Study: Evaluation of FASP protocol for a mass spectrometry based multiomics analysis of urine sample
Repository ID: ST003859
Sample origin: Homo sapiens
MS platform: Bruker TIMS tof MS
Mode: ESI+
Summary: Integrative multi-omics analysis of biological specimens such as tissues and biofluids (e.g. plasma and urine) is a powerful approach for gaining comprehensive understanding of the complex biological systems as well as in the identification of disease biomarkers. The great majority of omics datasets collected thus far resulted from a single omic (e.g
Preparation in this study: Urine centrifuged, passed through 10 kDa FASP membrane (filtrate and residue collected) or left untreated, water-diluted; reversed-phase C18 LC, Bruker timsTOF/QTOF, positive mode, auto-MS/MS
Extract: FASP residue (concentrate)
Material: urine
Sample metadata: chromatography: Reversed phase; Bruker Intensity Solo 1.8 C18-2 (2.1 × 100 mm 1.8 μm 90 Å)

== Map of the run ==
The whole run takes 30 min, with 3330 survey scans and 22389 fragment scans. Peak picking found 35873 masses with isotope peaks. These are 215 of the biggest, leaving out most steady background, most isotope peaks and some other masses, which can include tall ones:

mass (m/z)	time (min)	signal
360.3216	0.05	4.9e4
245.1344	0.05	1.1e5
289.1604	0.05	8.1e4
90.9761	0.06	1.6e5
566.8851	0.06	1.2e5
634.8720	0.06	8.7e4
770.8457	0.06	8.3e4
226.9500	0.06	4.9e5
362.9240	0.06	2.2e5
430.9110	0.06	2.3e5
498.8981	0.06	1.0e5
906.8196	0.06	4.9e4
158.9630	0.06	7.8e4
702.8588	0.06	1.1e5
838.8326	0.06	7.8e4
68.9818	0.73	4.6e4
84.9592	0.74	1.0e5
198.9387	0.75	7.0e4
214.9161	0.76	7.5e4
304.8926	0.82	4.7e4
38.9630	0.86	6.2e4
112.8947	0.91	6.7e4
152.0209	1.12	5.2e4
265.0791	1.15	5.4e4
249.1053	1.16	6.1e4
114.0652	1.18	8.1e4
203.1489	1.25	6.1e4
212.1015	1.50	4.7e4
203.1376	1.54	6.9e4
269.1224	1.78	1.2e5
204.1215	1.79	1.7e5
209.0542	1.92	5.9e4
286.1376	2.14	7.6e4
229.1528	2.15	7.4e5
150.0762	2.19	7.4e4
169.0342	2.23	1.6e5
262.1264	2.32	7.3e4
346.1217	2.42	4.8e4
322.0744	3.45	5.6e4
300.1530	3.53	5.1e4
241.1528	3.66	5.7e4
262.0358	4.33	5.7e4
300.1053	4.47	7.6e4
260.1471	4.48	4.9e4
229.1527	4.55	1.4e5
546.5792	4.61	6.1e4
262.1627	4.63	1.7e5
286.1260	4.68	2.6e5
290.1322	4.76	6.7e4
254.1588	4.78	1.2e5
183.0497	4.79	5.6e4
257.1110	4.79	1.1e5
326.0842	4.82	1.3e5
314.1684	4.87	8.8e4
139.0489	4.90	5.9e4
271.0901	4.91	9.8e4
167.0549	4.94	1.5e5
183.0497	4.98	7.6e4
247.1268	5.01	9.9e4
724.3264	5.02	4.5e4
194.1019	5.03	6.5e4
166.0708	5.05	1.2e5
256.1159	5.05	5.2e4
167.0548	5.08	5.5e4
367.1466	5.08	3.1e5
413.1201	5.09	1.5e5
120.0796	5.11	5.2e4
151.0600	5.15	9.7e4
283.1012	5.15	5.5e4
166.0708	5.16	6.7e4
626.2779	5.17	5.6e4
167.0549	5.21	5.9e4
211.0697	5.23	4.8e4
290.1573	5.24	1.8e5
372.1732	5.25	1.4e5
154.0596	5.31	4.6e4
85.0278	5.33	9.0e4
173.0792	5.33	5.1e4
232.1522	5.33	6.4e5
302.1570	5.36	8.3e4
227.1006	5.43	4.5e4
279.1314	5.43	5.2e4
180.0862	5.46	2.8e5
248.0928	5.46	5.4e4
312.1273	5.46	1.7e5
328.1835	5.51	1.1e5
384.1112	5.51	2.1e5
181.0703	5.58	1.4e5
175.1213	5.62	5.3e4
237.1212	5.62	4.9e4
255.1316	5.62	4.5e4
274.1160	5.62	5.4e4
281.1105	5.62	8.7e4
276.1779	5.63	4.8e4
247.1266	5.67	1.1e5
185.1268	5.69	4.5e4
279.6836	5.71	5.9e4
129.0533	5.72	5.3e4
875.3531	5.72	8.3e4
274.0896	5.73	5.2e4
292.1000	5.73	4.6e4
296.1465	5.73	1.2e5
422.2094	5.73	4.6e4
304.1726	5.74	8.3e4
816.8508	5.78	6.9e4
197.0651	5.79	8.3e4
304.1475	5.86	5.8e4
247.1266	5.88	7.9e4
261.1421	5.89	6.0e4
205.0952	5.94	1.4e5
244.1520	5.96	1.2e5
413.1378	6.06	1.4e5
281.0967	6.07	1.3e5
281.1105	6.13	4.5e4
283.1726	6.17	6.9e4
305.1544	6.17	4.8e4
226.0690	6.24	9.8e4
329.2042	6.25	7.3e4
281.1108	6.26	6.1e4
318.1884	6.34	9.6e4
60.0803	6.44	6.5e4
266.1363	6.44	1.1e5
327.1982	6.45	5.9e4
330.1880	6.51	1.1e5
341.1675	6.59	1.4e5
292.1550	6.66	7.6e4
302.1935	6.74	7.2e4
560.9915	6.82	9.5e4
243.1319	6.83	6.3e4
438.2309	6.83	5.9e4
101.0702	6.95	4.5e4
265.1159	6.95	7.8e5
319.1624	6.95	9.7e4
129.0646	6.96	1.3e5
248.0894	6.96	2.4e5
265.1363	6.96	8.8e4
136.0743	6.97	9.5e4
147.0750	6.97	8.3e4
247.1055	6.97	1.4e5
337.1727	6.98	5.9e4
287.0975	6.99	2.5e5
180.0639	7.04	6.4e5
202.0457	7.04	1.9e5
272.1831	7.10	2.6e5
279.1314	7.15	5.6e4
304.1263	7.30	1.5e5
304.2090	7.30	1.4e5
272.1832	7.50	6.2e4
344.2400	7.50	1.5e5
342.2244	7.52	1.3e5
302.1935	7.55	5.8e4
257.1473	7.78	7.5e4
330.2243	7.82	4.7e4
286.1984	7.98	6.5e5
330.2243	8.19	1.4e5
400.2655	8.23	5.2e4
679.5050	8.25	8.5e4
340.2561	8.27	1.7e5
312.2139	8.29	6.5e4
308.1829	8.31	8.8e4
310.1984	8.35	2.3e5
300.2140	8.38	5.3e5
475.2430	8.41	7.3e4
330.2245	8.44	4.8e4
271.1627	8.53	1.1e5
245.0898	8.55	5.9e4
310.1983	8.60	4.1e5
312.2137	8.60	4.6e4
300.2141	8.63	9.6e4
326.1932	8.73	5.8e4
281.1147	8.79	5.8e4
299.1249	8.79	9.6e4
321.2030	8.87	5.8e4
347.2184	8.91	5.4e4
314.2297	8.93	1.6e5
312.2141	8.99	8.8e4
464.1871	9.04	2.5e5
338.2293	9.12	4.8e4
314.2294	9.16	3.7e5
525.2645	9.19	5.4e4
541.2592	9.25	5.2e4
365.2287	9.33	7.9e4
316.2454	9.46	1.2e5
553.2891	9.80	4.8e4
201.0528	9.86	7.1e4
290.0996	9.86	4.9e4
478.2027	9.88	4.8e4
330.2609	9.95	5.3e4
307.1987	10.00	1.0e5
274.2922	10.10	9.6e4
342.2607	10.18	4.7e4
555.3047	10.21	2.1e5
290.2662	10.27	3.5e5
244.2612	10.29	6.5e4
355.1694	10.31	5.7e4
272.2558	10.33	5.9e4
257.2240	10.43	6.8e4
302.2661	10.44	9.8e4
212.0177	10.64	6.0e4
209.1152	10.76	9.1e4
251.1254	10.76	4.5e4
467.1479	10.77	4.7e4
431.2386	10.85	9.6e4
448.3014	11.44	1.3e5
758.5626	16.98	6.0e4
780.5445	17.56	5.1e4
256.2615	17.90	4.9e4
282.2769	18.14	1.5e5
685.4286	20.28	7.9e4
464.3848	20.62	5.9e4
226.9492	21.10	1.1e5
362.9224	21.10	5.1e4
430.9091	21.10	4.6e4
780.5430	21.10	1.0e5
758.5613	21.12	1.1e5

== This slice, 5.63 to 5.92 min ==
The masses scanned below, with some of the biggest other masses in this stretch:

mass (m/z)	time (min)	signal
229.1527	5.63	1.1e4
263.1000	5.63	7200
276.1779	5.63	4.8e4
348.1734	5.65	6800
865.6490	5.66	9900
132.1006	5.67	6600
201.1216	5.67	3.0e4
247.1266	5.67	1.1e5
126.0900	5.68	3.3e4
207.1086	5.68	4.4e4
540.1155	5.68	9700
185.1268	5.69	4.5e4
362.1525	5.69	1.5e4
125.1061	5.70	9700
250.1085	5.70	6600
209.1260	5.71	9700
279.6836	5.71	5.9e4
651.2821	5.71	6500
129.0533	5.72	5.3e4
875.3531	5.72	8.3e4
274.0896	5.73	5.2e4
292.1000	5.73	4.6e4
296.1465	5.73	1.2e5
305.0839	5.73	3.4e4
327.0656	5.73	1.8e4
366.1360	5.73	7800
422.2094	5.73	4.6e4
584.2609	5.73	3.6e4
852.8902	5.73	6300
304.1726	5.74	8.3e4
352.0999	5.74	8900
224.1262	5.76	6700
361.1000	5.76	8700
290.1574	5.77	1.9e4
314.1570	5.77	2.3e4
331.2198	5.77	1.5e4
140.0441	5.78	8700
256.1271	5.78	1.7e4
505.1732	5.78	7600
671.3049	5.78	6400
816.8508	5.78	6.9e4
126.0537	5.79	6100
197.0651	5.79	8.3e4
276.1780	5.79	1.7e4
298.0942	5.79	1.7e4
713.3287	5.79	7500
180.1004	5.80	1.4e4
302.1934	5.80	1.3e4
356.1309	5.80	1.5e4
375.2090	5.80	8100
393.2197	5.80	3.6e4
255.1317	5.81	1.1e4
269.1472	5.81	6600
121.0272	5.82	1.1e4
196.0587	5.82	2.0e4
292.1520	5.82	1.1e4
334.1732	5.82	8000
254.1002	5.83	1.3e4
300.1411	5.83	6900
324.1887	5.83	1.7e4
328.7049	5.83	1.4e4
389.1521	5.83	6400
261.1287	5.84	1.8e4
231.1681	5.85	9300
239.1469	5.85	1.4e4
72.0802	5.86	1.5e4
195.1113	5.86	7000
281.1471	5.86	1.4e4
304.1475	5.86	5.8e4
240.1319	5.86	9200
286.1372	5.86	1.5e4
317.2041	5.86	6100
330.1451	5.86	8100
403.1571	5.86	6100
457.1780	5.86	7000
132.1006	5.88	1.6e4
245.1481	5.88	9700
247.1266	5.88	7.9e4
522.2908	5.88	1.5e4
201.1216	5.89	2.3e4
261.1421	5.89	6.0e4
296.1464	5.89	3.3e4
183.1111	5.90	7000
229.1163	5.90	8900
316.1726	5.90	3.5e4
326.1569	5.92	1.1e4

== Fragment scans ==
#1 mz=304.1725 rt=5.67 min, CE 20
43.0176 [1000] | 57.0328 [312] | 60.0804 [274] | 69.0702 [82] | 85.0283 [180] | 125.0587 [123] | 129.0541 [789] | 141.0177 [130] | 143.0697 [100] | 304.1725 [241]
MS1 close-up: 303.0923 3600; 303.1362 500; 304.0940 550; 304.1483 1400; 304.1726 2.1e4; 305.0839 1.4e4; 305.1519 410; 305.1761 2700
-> Ion formula C14H26NO6+; adduct and structure open. Estimated probability 0.99. Class: Fatty Acyls.
Annotated peaks:
43.0176: C2H3O+
57.0328: C3H5O+
60.0804: C3H10N+
69.0702: C5H9+
85.0283: C4H5O2+
125.0587: C7H9O2+ (loss of C7H17NO4)
129.0541: C6H9O3+ (loss of C8H17NO3)
141.0177: C6H5O4+
143.0697: C7H11O3+ (loss of C7H15NO3)
304.1725: C14H26NO6+ (precursor)

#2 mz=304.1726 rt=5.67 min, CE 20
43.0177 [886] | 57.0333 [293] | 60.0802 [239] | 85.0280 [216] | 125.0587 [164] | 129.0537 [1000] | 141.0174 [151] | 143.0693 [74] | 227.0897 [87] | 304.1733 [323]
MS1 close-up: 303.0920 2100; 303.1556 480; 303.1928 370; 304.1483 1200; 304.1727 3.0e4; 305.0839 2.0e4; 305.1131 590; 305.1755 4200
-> Ion formula C14H26NO6+; adduct and structure open. Estimated probability 0.99. Class: Fatty Acyls.
Annotated peaks:
43.0177: C2H3O+
57.0333: C3H5O+
60.0802: C3H10N+
85.0280: C4H5O2+
125.0587: C7H9O2+ (loss of C7H17NO4)
129.0537: C6H9O3+ (loss of C8H17NO3)
141.0174: C6H5O4+
143.0693: C7H11O3+ (loss of C7H15NO3)
227.0897: C11H15O5+
304.1733: C14H26NO6+ (precursor)

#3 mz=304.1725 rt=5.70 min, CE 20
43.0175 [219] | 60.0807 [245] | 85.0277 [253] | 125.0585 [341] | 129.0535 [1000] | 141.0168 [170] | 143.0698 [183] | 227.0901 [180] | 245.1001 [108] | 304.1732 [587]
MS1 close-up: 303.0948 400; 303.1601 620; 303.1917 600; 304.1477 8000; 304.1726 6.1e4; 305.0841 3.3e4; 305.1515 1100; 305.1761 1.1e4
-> Ion formula C14H26NO6+; adduct and structure open. Estimated probability 0.99. Class: Fatty Acyls.
Annotated peaks:
43.0175: C2H3O+
60.0807: C3H10N+
85.0277: C4H5O2+
125.0585: C7H9O2+ (loss of C7H17NO4)
129.0535: C6H9O3+ (loss of C8H17NO3)
141.0168: C6H5O4+
143.0698: C7H11O3+ (loss of C7H15NO3)
227.0901: C11H15O5+
245.1001: C11H17O6+ (loss of C3H9N)
304.1732: C14H26NO6+ (precursor)

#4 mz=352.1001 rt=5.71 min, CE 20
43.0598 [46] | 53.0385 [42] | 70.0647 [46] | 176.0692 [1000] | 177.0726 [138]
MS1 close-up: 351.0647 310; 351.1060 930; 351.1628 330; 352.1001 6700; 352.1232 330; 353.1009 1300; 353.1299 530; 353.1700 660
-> Ion formula probably C16H18NO8+. This scan alone may not settle the call. Estimated probability 0.73.
Annotated peaks:
53.0385: C4H5+
70.0647: C4H8N+
176.0692: C10H10NO2+ (loss of C6H8O6)

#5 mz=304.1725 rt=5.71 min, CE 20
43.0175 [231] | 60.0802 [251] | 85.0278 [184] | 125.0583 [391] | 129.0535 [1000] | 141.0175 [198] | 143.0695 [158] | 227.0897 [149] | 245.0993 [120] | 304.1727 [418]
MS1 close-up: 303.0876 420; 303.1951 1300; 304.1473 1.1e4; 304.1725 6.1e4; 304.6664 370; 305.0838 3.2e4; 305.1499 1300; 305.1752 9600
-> A weak lead: CAR 7:1;O2, C14H25NO6, [M+H]+. Estimated probability 0.53.
Annotated peaks:
43.0175: C2H3O+
60.0802: C3H10N+
85.0278: C4H5O2+
125.0583: C7H9O2+ (loss of C7H17NO4)
129.0535: C6H9O3+ (loss of C8H17NO3)
141.0175: C6H5O4+
143.0695: C7H11O3+ (loss of C7H15NO3)
227.0897: C11H15O5+
245.0993: C11H17O6+ (loss of C3H9N)
304.1727: C14H26NO6+ (precursor)

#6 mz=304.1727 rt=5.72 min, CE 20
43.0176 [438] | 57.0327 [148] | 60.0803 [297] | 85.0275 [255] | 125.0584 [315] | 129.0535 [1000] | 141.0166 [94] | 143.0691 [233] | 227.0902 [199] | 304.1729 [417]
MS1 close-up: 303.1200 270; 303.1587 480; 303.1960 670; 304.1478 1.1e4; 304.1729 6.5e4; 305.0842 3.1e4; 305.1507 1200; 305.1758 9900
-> Ion formula C14H26NO6+; adduct and structure open. Estimated probability 0.99. Class: Fatty Acyls.
Annotated peaks:
43.0176: C2H3O+
57.0327: C3H5O+
60.0803: C3H10N+
85.0275: C4H5O2+
125.0584: C7H9O2+ (loss of C7H17NO4)
129.0535: C6H9O3+ (loss of C8H17NO3)
141.0166: C6H5O4+
143.0691: C7H11O3+ (loss of C7H15NO3)
227.0902: C11H15O5+
304.1729: C14H26NO6+ (precursor)

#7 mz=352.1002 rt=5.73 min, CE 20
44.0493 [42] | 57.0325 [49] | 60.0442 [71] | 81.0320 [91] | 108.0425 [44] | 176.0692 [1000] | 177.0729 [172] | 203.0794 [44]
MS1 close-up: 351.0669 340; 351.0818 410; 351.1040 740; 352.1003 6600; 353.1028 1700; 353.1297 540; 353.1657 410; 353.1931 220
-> Ion formula probably C16H18NO8+. This scan alone may not settle the call. Estimated probability 0.73.
Annotated peaks:
44.0493: C2H6N+
57.0325: C3H5O+
60.0442: C2H6NO+
81.0320: C5H5O+
176.0692: C10H10NO2+ (loss of C6H8O6)

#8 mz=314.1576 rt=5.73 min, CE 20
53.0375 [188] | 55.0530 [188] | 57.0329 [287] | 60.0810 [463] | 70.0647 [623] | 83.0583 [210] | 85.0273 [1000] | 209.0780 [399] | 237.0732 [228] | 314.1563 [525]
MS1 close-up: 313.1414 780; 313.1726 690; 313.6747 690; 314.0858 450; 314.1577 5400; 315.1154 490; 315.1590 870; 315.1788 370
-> Ion formula probably C15H24NO6+. This scan alone may not settle the call. Estimated probability 0.78.
Annotated peaks:
53.0375: C4H5+
55.0530: C4H7+
57.0329: C3H5O+
60.0810: C3H10N+
70.0647: C4H8N+
85.0273: C4H5O2+
237.0732: C12H13O5+
314.1563: C15H24NO6+ (precursor)

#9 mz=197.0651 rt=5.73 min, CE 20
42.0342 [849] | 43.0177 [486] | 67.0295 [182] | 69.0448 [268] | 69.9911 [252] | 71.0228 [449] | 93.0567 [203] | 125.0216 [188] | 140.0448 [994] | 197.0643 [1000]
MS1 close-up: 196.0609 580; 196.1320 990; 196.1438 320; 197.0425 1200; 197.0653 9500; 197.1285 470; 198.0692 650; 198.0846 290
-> [M+H]+ of C7H8N4O3; best candidate, uncertain: 1,7-dimethyluric acid, Cn1c(=O)[nH]c2[nH]c(=O)n(C)c2c1=O. Estimated probability 0.68.
Annotated peaks:
42.0342: C2H4N+ (loss of C5H5N3O3)
43.0177: C2H3O+ (loss of C5H6N4O2)
67.0295: C3H3N2+ (loss of C4H6N2O3)
69.0448: C3H5N2+ (loss of C4H4N2O3)
69.9911: C2NO2+ (loss of C5H9N3O)
71.0228: C2H3N2O+ (loss of C5H6N2O2)
93.0567: C6H7N+•
140.0448: C5H6N3O2+ (loss of C2H3NO)
197.0643: C7H9N4O3+ (precursor)
Candidates for C7H8N4O3 [M+H]+, with the chance of each:
1,7-dimethyluric acid, Cn1c(=O)[nH]c2[nH]c(=O)n(C)c2c1=O: 68%
1,9-dimethyluric acid, Cn1c(=O)[nH]c2c([nH]c(=O)n2C)c1=O: 7%
1,3-dimethyluric acid, Cn1c(=O)c2[nH]c(=O)[nH]c2n(C)c1=O: 6%
6,8-dihydroxy-3,7-dimethylpurin-2-one, Cn1c(=O)[nH]c(=O)c2c1[nH]c(=O)n2C: 3%
other: 16%

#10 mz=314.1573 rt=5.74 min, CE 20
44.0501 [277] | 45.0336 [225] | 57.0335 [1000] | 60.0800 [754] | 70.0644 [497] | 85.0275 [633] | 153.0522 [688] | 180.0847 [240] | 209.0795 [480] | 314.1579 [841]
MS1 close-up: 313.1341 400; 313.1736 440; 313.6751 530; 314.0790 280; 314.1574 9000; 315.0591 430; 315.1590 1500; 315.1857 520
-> Ion formula probably C15H24NO6+. This scan alone may not settle the call. Estimated probability 0.78.
Annotated peaks:
44.0501: C2H6N+
45.0336: C2H5O+
57.0335: C3H5O+
60.0800: C3H10N+
70.0644: C4H8N+
85.0275: C4H5O2+
180.0847: C6H14NO5+ (loss of C9H10O)
209.0795: C11H13O4+ (loss of C4H11NO2)
314.1579: C15H24NO6+ (precursor)

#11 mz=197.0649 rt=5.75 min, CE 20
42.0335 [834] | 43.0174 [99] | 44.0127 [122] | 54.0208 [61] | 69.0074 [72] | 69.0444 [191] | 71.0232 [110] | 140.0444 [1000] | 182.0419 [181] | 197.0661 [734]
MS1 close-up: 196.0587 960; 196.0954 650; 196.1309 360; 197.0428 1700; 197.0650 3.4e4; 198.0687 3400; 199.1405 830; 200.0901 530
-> Ion formula C7H9N4O3+; adduct and structure open. Estimated probability 1.00. Class: Imidazopyrimidines.
Annotated peaks:
42.0335: C2H4N+ (loss of C5H5N3O3)
43.0174: C2H3O+ (loss of C5H6N4O2)
44.0127: CH2NO+ (loss of C6H7N3O2)
69.0074: C2HN2O+ (loss of C5H8N2O2)
69.0444: C3H5N2+ (loss of C4H4N2O3)
71.0232: C2H3N2O+ (loss of C5H6N2O2)
140.0444: C5H6N3O2+ (loss of C2H3NO)
182.0419: C6H6N4O3+•
197.0661: C7H9N4O3+ (precursor)

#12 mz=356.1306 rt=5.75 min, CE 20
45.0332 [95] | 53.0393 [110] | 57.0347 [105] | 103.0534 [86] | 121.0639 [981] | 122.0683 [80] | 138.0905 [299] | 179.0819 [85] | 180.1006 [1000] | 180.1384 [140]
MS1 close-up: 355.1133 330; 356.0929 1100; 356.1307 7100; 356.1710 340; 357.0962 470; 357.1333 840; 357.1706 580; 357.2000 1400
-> Ion C16H22NO8+, likely [M+H]+ of C16H21NO8; structure open. Estimated probability 0.92. Class: Organooxygen compounds.
Annotated peaks:
45.0332: C2H5O+
103.0534: C8H7+
121.0639: C8H9O+
138.0905: C8H12NO+
180.1006: C10H14NO2+ (loss of C6H8O6)
Candidates for C16H21NO8 [M+H]+, with the chance of each:
CC(=O)NCCc1ccc(OC2OC(C(=O)O)C(O)C(O)C2O)cc1 (in silico): 21%
other: 79%

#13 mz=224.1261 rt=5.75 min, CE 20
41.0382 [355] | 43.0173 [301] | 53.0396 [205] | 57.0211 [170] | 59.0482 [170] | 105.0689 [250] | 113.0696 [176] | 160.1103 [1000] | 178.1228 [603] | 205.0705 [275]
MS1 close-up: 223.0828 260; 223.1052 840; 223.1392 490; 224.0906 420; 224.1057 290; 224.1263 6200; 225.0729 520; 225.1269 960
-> Ion formula C12H18NO3+; adduct and structure open. Estimated probability 0.99.
Annotated peaks:
41.0382: C3H5+ (loss of C9H13NO3)
43.0173: C2H3O+ (loss of C10H15NO2)
59.0482: C3H7O+ (loss of C9H11NO2)
105.0689: C8H9+ (loss of C4H9NO3)
160.1103: C11H14N+ (loss of CH2O2 + H2O)

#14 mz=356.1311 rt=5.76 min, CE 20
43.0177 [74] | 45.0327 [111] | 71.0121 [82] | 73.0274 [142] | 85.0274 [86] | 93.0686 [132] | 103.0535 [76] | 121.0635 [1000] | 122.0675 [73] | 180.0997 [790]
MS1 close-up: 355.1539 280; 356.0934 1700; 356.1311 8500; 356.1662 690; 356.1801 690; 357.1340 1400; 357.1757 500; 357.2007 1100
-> Ion C16H22NO8+, likely [M+H]+ of C16H21NO8; structure open. Estimated probability 0.93. Class: Organooxygen compounds.
Annotated peaks:
43.0177: C2H3O+
45.0327: C2H5O+
71.0121: C3H3O2+
73.0274: C3H5O2+
85.0274: C4H5O2+
93.0686: C7H9+
103.0535: C8H7+
121.0635: C8H9O+
180.0997: C10H14NO2+ (loss of C6H8O6)
Candidates for C16H21NO8 [M+H]+, with the chance of each:
CC(=O)NCCc1ccc(OC2OC(C(=O)O)C(O)C(O)C2O)cc1 (in silico): 21%
other: 79%

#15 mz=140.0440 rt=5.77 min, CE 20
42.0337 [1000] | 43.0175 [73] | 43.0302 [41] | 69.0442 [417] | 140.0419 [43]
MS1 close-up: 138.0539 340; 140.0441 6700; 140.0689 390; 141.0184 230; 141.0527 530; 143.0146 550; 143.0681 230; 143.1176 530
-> Comes out with scan 9, whose fragments include this mass, so it may be a piece broken off in the ion source. Without that clue: Ion formula C5H6N3O2+; adduct and structure open. May be an in-source fragment. Estimated probability 1.00.
Annotated peaks:
42.0337: C2H4N+ (loss of C3H2N2O2)
43.0175: C2H3O+ (loss of C3H3N3O)
69.0442: C3H5N2+ (loss of C2HNO2)

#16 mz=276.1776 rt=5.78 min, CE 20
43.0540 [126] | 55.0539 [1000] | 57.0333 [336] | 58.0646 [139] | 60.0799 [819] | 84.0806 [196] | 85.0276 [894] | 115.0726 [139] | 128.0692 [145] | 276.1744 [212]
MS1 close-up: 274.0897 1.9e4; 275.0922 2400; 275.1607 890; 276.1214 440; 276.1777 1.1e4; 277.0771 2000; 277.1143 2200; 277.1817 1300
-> acylcarnitine; CAR 6:0;O; C13H25NO5; [M+H]+.
Annotated peaks:
43.0540: C3H7+
55.0539: C4H7+
57.0333: C3H5O+
58.0646: C3H8N+
60.0799: C3H10N+
84.0806: C5H10N+ (loss of C8H16O5)
85.0276: C4H5O2+ (loss of C9H21NO3)
128.0692: C6H10NO2+ (loss of C7H16O3)

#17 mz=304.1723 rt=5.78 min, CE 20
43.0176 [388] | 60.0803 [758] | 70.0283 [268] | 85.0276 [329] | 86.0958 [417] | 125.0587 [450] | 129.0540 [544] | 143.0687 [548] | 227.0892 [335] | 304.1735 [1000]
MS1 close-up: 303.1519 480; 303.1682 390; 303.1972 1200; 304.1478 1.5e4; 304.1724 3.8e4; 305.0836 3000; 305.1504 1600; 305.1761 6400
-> Level 3: CAR 7:1;O2 | C14H25NO6 | [M+H]+.
Annotated peaks:
43.0176: C2H3O+
60.0803: C3H10N+
70.0283: C3H4NO+
85.0276: C4H5O2+
86.0958: C5H12N+
125.0587: C7H9O2+ (loss of C7H17NO4)
129.0540: C6H9O3+ (loss of C8H17NO3)
143.0687: C7H11O3+ (loss of C7H15NO3)
227.0892: C11H15O5+
304.1735: C14H26NO6+ (precursor)

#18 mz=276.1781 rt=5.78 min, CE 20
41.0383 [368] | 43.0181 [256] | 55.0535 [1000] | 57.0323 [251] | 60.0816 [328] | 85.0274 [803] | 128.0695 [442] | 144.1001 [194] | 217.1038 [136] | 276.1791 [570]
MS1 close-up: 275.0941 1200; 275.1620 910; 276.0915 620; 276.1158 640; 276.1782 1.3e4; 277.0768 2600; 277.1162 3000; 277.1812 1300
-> Level 3: CAR 6:0;O | C13H25NO5 | [M+H]+. The places of the oxygens and of any double bond are not determined.
Annotated peaks:
41.0383: C3H5+
43.0181: C2H3O+
55.0535: C4H7+
57.0323: C3H5O+
85.0274: C4H5O2+ (loss of C9H21NO3)
128.0695: C6H10NO2+ (loss of C7H16O3)
144.1001: C7H14NO2+ (loss of C6H12O3)
276.1791: C13H26NO5+ (precursor)

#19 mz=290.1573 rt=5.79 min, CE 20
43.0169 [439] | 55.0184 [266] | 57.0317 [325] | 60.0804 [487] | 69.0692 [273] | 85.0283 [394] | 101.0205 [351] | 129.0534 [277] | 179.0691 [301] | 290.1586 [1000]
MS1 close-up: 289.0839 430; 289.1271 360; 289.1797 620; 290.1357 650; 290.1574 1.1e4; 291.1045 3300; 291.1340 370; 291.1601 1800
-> acylcarnitine; CAR 6:1;O2; C13H23NO6; [M+H]+.
Annotated peaks:
43.0169: C2H3O+
55.0184: C3H3O+
60.0804: C3H10N+
69.0692: C5H9+
85.0283: C4H5O2+
129.0534: C6H9O3+ (loss of C7H15NO3)
179.0691: C10H11O3+
290.1586: C13H24NO6+ (precursor)

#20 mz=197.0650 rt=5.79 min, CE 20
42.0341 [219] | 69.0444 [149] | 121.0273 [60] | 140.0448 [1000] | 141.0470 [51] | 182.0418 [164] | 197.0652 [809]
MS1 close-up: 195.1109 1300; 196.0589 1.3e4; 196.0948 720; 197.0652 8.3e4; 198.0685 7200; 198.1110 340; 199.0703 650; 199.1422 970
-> Ion formula C7H9N4O3+; adduct and structure open. Estimated probability 1.00. Class: Imidazopyrimidines.
Annotated peaks:
42.0341: C2H4N+ (loss of C5H5N3O3)
69.0444: C3H5N2+ (loss of C4H4N2O3)
140.0448: C5H6N3O2+ (loss of C2H3NO)
182.0418: C6H6N4O3+•
197.0652: C7H9N4O3+ (precursor)

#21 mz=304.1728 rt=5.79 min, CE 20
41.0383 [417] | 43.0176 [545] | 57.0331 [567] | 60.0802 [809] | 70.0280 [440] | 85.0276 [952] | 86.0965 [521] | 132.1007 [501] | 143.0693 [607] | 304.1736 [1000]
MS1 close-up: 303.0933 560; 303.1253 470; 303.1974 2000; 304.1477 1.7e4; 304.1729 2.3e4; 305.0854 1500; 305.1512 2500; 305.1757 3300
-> acylcarnitine; CAR 7:1;O2; C14H25NO6; [M+H]+.
Annotated peaks:
41.0383: C3H5+
43.0176: C2H3O+
57.0331: C3H5O+
60.0802: C3H10N+
70.0280: C3H4NO+
85.0276: C4H5O2+
86.0965: C5H12N+
132.1007: C6H14NO2+ (loss of C8H12O4)
143.0693: C7H11O3+ (loss of C7H15NO3)
304.1736: C14H26NO6+ (precursor)

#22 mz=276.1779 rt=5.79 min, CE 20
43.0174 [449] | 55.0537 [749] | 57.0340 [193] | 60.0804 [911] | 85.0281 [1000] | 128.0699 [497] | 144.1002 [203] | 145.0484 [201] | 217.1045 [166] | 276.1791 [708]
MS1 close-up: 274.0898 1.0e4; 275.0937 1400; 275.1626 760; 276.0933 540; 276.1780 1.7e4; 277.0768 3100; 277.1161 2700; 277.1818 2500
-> Level 3: CAR 6:0;O | C13H25NO5 | [M+H]+.
Annotated peaks:
43.0174: C2H3O+
55.0537: C4H7+
57.0340: C3H5O+
60.0804: C3H10N+
85.0281: C4H5O2+ (loss of C9H21NO3)
128.0699: C6H10NO2+ (loss of C7H16O3)
144.1002: C7H14NO2+ (loss of C6H12O3)
145.0484: C6H9O4+ (loss of C7H17NO)
217.1045: C10H17O5+ (loss of C3H9N)
276.1791: C13H26NO5+ (precursor)

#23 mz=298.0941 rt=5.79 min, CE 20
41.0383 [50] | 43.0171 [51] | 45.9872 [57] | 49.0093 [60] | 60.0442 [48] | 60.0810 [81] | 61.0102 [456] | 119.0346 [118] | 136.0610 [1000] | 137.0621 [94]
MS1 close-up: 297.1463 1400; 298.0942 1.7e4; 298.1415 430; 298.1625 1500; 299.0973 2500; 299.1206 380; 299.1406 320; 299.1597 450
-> [M+H]+ of C11H15N5O3S, probably 5'-methylthioadenosine, CSCC1OC(n2cnc3c(N)ncnc32)C(O)C1O. Estimated probability 0.79.
Annotated peaks:
41.0383: C3H5+
43.0171: C2H3O+
60.0442: C2H6NO+
60.0810: C3H10N+
61.0102: C2H5S+
119.0346: C5H3N4+ (loss of C6H13NO3S)
136.0610: C5H6N5+ protonated adenine
Candidates for C11H15N5O3S [M+H]+, with the chance of each:
5'-methylthioadenosine, CSCC1OC(n2cnc3c(N)ncnc32)C(O)C1O: 79%
other: 21%

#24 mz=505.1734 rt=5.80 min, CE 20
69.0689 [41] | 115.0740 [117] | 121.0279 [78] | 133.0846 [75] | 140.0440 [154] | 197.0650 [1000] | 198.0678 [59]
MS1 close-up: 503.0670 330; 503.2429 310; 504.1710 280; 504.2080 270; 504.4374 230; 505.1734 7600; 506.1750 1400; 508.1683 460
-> Small ions: 140.0440 C5H6N3O2+, 133.0846 C6H13O3+.

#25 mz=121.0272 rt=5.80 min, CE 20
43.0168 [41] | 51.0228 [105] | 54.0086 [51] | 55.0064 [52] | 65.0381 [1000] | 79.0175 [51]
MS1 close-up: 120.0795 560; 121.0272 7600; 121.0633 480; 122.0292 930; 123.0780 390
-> Ion formula C7H5O2+; adduct and structure open. Estimated probability 1.00.
Annotated peaks:
51.0228: C4H3+ (loss of C3H2O2)
65.0381: C5H5+ (loss of C2O2)
79.0175: C5H3O+ (loss of C2H2O)

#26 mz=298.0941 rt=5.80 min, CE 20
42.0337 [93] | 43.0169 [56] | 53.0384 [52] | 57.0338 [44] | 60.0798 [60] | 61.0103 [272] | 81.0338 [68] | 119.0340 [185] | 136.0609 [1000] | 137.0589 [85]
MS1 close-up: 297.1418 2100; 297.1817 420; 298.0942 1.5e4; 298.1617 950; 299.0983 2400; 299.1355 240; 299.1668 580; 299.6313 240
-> C11H15N5O3S, [M+H]+: 5'-methylthioadenosine or an isomer (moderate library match). CSCC1OC(n2cnc3c(N)ncnc32)C(O)C1O. Compound class: Nucleosides, nucleotides, and analogues / 5-deoxyribonucleosides.
Annotated peaks:
57.0338: C3H5O+
61.0103: C2H5S+
119.0340: C5H3N4+ (loss of C6H13NO3S)
136.0609: C5H6N5+ (loss of C6H10O3S)

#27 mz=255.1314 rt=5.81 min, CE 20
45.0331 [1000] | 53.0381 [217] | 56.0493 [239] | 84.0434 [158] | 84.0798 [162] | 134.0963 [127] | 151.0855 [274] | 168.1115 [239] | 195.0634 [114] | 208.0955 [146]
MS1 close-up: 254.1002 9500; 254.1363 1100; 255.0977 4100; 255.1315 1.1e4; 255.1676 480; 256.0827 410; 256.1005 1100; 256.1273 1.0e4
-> Ion formula probably C12H19N2O4+. Estimated probability 0.54.
Annotated peaks:
45.0331: C2H5O+
53.0381: C4H5+
56.0493: C3H6N+ (loss of C9H13NO4)
84.0434: C4H6NO+ (loss of C8H13NO3)
84.0798: C5H10N+ (loss of C7H9NO4)
134.0963: C9H12N+ (loss of C3H7NO4)
151.0855: C8H11N2O+ (loss of C4H8O3)
195.0634: C10H11O4+ (loss of C2H8N2)
208.0955: C11H14NO3+ (loss of CH5NO)

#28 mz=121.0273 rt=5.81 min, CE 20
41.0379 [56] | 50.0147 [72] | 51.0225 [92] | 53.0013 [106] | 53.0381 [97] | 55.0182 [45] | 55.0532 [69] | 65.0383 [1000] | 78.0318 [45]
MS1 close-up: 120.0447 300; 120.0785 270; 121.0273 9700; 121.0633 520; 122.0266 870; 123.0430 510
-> Ion formula C7H5O2+; adduct and structure open. Estimated probability 1.00.
Annotated peaks:
51.0225: C4H3+ (loss of C3H2O2)
53.0013: C3HO+ (loss of C4H4O)
55.0182: C3H3O+ (loss of C4H2O)
65.0383: C5H5+ (loss of C2O2)

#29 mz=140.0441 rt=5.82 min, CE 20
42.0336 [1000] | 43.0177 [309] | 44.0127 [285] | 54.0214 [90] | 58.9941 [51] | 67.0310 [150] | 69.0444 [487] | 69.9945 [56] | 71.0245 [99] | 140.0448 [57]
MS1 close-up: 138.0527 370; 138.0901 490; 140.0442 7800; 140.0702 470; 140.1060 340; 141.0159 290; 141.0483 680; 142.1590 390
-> Appears at about the same time as scan 9, whose fragments include this mass, so it may be a piece broken off in the ion source. From this scan alone: Ion formula C5H6N3O2+; adduct and structure open. May be an in-source fragment. Estimated probability 1.00.
Annotated peaks:
42.0336: C2H4N+ (loss of C3H2N2O2)
43.0177: C2H3O+ (loss of C3H3N3O)
44.0127: CH2NO+ (loss of C4H4N2O)
69.0444: C3H5N2+ (loss of C2HNO2)
140.0448: C5H6N3O2+ (precursor)

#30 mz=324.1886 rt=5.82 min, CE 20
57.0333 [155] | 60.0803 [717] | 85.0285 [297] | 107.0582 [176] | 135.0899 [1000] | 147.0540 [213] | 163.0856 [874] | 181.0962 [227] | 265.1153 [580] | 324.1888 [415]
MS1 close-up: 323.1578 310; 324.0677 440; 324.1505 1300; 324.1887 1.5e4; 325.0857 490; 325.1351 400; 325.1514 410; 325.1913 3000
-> Ion formula probably C16H26N3O4+. Estimated probability 0.65.
Annotated peaks:
57.0333: C3H5O+
60.0803: C3H10N+
85.0285: C4H5O2+
135.0899: C8H11N2+ (loss of C8H15NO4)
147.0540: C8H7N2O+ (loss of C8H19NO3)
163.0856: C9H11N2O+ (loss of C7H15NO3)
181.0962: C9H13N2O2+ (loss of C7H13NO2)
324.1888: C16H26N3O4+ (precursor)

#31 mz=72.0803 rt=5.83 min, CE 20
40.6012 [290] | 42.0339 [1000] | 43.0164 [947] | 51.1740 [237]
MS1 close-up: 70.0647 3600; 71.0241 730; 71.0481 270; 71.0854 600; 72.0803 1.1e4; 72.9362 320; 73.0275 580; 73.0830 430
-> Ion formula C4H10N+; adduct and structure open. This scan alone may not settle the call. Some main peaks are unassigned, so the spectrum may be mixed.

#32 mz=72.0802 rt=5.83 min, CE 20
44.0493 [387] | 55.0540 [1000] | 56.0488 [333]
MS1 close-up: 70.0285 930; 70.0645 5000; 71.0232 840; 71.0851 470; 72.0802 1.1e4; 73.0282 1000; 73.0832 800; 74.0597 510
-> Ion formula C4H10N+; adduct and structure open. May be an in-source fragment. Estimated probability 1.00.
Annotated peaks:
44.0493: C2H6N+ (loss of C2H4)
55.0540: C4H7+ (loss of NH3)
56.0488: C3H6N+ (loss of CH4)

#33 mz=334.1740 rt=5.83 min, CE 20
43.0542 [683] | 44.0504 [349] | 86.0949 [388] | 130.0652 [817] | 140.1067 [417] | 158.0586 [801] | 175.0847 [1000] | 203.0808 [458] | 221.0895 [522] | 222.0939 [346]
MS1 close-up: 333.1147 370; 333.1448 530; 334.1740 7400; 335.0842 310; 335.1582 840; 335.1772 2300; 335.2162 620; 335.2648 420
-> Small ions: 43.0542 C3H7+.

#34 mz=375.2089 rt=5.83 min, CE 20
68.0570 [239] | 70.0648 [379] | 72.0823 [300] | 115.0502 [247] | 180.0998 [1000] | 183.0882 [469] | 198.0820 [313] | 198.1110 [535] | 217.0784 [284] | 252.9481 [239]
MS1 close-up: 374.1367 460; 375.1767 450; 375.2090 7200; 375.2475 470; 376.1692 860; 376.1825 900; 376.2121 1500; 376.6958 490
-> Ion formula probably C17H31N2O7+.

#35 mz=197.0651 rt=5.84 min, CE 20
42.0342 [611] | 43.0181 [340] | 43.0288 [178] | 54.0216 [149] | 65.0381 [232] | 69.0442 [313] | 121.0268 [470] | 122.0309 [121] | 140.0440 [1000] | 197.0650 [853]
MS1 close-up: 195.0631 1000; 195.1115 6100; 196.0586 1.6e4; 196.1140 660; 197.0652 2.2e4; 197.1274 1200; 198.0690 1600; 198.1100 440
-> Ion C7H9N4O3+, likely [M+H]+ of C7H8N4O3; structure open. Estimated probability 0.94. Class: Imidazopyrimidines.
Annotated peaks:
42.0342: C2H4N+ (loss of C5H5N3O3)
43.0181: C2H3O+ (loss of C5H6N4O2)
65.0381: C5H5+ (loss of C2H4N4O3)
69.0442: C3H5N2+ (loss of C4H4N2O3)
140.0440: C5H6N3O2+ (loss of C2H3NO)
197.0650: C7H9N4O3+ (precursor)
Candidates for C7H8N4O3 [M+H]+, with the chance of each:
1,7-dimethyluric acid, Cn1c(=O)[nH]c2[nH]c(=O)n(C)c2c1=O: 47%
1,9-dimethyluric acid, Cn1c(=O)[nH]c2c([nH]c(=O)n2C)c1=O: 5%
other: 48%

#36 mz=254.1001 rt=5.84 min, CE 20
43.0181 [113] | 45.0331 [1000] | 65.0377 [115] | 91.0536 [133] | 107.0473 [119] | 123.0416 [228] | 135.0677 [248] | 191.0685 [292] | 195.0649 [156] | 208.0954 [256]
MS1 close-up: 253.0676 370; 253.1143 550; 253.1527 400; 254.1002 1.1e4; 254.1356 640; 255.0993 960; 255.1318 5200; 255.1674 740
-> Ion C12H16NO5+, likely [M+H]+ of C12H15NO5; structure open. Estimated probability 0.93. Class: Carboxylic acids and derivatives.
Annotated peaks:
43.0181: C2H3O+
45.0331: C2H5O+
65.0377: C5H5+ (loss of C7H11NO5)
91.0536: C7H7+ (loss of C5H9NO5)
135.0677: C8H9NO+•
191.0685: C11H11O3+ (loss of CH5NO2)
208.0954: C11H14NO3+ (loss of CH2O2)

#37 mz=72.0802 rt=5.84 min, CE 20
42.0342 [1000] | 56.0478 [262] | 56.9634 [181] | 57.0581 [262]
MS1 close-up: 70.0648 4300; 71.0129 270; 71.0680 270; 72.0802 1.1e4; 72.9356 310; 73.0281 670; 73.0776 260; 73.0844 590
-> Ion formula C4H10N+; adduct and structure open. This scan alone may not settle the call. Estimated probability 0.98.
Annotated peaks:
42.0342: C2H4N+ (loss of C2H6)
Candidates, with the chance of each:
Dimethylethanolamine, CN(C)CCO as [M+H-H2O]+: 16%
1,2-dimethylaziridine, CC1CN1C as [M+H]+: 3%
other: 81%

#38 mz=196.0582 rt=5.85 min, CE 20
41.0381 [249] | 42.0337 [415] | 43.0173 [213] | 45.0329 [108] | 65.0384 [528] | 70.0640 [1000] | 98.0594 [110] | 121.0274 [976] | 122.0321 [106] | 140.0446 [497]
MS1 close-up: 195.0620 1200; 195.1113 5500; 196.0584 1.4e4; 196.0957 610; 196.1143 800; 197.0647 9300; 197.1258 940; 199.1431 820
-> Ion C9H10NO4+, likely [M+H]+ of C9H9NO4; structure open. Estimated probability 0.97.
Annotated peaks:
41.0381: C3H5+ (loss of C6H5NO4)
42.0337: C2H4N+ (loss of C7H6O4)
43.0173: C2H3O+ (loss of C7H7NO3)
45.0329: C2H5O+ (loss of C7H5NO3)
65.0384: C5H5+ (loss of C4H5NO4)
98.0594: C5H8NO+ (loss of C4H2O3)
121.0274: C7H5O2+ (loss of C2H5NO2)
Candidates for C9H9NO4 [M+H]+, with the chance of each:
Salicyluric acid, O=C(O)CNC(=O)c1ccccc1O: 9%
2-(methylcarbamoyloxy)benzoic acid, CNC(=O)Oc1ccccc1C(=O)O: 7%
other: 84%

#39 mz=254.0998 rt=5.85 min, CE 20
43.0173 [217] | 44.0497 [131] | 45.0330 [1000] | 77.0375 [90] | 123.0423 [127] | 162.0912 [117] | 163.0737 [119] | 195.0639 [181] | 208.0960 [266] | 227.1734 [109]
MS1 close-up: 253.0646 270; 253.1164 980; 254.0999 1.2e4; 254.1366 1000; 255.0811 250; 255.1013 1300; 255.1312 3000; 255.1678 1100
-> Ion formula probably C12H16NO5+. Estimated probability 0.85.
Annotated peaks:
43.0173: C2H3O+
44.0497: C2H6N+
45.0330: C2H5O+
77.0375: C6H5+ (loss of C6H11NO5)
123.0423: C7H7O2+ (loss of C5H9NO3)
163.0737: C10H11O2+ (loss of C2H5NO3)
195.0639: C10H11O4+ (loss of C2H5NO)
208.0960: C11H14NO3+ (loss of CH2O2)

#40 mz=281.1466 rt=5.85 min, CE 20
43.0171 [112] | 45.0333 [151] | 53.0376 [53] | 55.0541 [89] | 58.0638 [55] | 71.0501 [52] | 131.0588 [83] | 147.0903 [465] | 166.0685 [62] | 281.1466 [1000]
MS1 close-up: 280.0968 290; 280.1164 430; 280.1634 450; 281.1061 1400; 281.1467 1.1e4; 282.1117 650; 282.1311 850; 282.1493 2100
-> Ranked ion formulas (unconfirmed): C14H21N2O4+, score 0.40. Small ions: 147.0903 C9H11N2+, 55.0541 C4H7+, 45.0333 C2H5O+, 43.0171 C2H3O+.

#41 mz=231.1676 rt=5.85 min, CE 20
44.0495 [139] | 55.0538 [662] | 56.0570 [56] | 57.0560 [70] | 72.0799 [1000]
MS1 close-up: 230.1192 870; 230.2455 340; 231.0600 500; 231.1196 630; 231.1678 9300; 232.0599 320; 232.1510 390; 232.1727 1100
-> [M+H]+ of C11H22N2O3; a weak lead is Valylleucine, CC(C)CC(NC(=O)C(N)C(C)C)C(=O)O or something close to it. Estimated probability 0.58. Class: Carboxylic acids and derivatives.
Annotated peaks:
44.0495: C2H6N+ (loss of C9H17NO3)
55.0538: C4H7+ (loss of C7H16N2O3)
72.0799: C4H10N+ (loss of C7H13NO3)

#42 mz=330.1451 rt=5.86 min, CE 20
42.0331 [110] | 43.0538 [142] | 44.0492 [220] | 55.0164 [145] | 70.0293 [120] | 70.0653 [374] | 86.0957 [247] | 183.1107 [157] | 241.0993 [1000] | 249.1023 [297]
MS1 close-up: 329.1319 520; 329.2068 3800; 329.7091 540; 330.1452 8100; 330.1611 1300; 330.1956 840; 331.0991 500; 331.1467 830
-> Small ions: 86.0957 C5H12N+, 44.0492 C2H6N+, 43.0538 C3H7+, 42.0331 C2H4N+.

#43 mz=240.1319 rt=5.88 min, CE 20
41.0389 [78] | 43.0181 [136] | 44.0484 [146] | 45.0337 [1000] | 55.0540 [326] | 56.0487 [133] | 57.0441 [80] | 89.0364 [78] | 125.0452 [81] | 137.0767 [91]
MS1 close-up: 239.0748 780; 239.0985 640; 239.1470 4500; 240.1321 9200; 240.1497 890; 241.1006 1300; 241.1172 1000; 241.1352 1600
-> Ranked ion formulas (unconfirmed): C11H18N3O3+, score 0.67. Top candidate: [M+H]+ of C11H17N3O3. Assuming C11H18N3O3+: fragments: 57.0441 C2H5N2+, 56.0487 C3H6N+, 55.0540 C4H7+, 45.0337 C2H5O+, 44.0484 C2H6N+, 43.0181 C2H3O+, 41.0389 C3H5+.

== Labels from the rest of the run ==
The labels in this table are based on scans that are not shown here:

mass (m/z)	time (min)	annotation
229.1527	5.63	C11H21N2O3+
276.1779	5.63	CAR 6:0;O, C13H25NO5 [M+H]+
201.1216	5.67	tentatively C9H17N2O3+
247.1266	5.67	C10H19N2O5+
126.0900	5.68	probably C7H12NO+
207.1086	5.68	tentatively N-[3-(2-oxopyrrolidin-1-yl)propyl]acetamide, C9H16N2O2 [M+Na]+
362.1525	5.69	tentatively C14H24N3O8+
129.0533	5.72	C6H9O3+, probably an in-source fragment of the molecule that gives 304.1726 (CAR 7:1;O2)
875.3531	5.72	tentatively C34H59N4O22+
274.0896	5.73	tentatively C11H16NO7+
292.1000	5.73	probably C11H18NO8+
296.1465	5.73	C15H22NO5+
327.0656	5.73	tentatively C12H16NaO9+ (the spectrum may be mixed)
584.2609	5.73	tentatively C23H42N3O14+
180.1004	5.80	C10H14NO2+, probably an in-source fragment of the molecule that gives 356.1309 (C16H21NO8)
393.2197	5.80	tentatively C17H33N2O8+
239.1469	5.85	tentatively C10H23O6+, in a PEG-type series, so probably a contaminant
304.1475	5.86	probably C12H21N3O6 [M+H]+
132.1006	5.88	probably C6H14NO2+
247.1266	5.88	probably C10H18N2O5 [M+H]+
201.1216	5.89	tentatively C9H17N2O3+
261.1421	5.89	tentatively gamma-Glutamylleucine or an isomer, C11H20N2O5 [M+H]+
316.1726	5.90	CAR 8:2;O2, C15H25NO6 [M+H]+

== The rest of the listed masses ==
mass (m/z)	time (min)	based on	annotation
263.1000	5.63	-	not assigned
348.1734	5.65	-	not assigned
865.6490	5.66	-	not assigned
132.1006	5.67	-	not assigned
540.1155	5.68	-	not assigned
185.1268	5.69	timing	probably [M+H]+ of the molecule that gives 207.1086 (tentatively N-[3-(2-oxopyrrolidin-1-yl)propyl]acetamide)
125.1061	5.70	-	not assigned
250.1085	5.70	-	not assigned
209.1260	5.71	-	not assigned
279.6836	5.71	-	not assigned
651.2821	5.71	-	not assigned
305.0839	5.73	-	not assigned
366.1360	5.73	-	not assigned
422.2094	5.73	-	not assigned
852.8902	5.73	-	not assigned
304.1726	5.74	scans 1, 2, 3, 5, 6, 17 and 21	CAR 7:1;O2, C14H25NO6 [M+H]+
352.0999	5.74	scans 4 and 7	tentatively C16H18NO8+
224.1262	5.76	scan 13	C12H18NO3+
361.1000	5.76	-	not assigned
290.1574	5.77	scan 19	CAR 6:1;O2, C13H23NO6 [M+H]+
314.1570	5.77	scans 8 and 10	tentatively C15H24NO6+
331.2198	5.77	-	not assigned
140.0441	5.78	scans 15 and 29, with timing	C5H6N3O2+, probably an in-source fragment of the molecule that gives 197.0651 (tentatively 1,7-dimethyluric acid)
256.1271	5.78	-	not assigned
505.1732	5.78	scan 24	not assigned
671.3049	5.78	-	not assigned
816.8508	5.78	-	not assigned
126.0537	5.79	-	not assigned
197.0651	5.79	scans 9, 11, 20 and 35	tentatively 1,7-dimethyluric acid, C7H8N4O3 [M+H]+
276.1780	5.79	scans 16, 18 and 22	CAR 6:0;O, C13H25NO5 [M+H]+
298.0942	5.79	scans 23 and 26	likely 5'-methylthioadenosine, C11H15N5O3S [M+H]+
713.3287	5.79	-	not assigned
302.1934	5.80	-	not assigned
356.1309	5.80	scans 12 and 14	probably C16H21NO8 [M+H]+
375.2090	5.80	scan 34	tentatively C17H31N2O7+
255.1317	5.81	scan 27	tentatively C12H19N2O4+
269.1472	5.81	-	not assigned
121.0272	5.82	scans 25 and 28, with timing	C7H5O2+, probably an in-source fragment of the molecule that gives 196.0587 (C9H9NO4)
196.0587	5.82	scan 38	probably C9H9NO4 [M+H]+
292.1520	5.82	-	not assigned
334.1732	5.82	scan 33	not assigned
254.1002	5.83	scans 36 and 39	probably C12H15NO5 [M+H]+
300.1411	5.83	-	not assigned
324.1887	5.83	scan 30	tentatively C16H26N3O4+
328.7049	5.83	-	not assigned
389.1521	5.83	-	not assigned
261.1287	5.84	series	likely a PEG-type polymer or detergent, in a series 44.026 Da apart in neutral mass
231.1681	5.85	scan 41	tentatively Valylleucine or an isomer, C11H22N2O3 [M+H]+
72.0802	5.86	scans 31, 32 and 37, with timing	C4H10N+, probably an in-source fragment of the molecule that gives 231.1681 (tentatively Valylleucine or an isomer)
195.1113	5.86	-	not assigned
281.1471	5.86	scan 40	not assigned
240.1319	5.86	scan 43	not assigned
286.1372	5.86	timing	probably [M+H-H2O]+ of the molecule that gives 304.1475 (C12H21N3O6)
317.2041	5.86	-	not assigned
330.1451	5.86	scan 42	not assigned
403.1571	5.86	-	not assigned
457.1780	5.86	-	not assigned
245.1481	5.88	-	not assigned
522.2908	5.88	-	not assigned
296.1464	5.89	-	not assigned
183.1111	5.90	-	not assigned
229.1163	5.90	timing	probably [M+H-H2O]+ of the molecule that gives 247.1266 (C10H18N2O5)
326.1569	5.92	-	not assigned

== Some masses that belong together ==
- At 5.68 min, 2 masses probably come from one molecule, tentatively N-[3-(2-oxopyrrolidin-1-yl)propyl]acetamide (C9H16N2O2): 207.1086 [M+Na]+ and 185.1268 [M+H]+.
- At 5.74 min, 2 masses probably come from one molecule, CAR 7:1;O2 (C14H25NO6): 304.1726 [M+H]+ and 129.0533 fragment.
- At 5.79 min, 2 masses probably come from one molecule, tentatively 1,7-dimethyluric acid (C7H8N4O3): 197.0651 [M+H]+ and 140.0441 fragment.
- At 5.80 min, 2 masses probably come from one molecule, C16H21NO8: 356.1309 [M+H]+ and 180.1004 fragment.
- At 5.82 min, 2 masses probably come from one molecule, C9H9NO4: 196.0587 [M+H]+ and 121.0272 fragment.
- At 5.85 min, 2 masses probably come from one molecule, tentatively Valylleucine or an isomer (C11H22N2O3): 231.1681 [M+H]+ and 72.0802 fragment.
- At 5.86 min, 2 masses probably come from one molecule, C12H21N3O6: 304.1475 [M+H]+ and 286.1372 [M+H-H2O]+.
- At 5.88 min, 2 masses probably come from one molecule, C10H18N2O5: 247.1266 [M+H]+ and 229.1163 [M+H-H2O]+.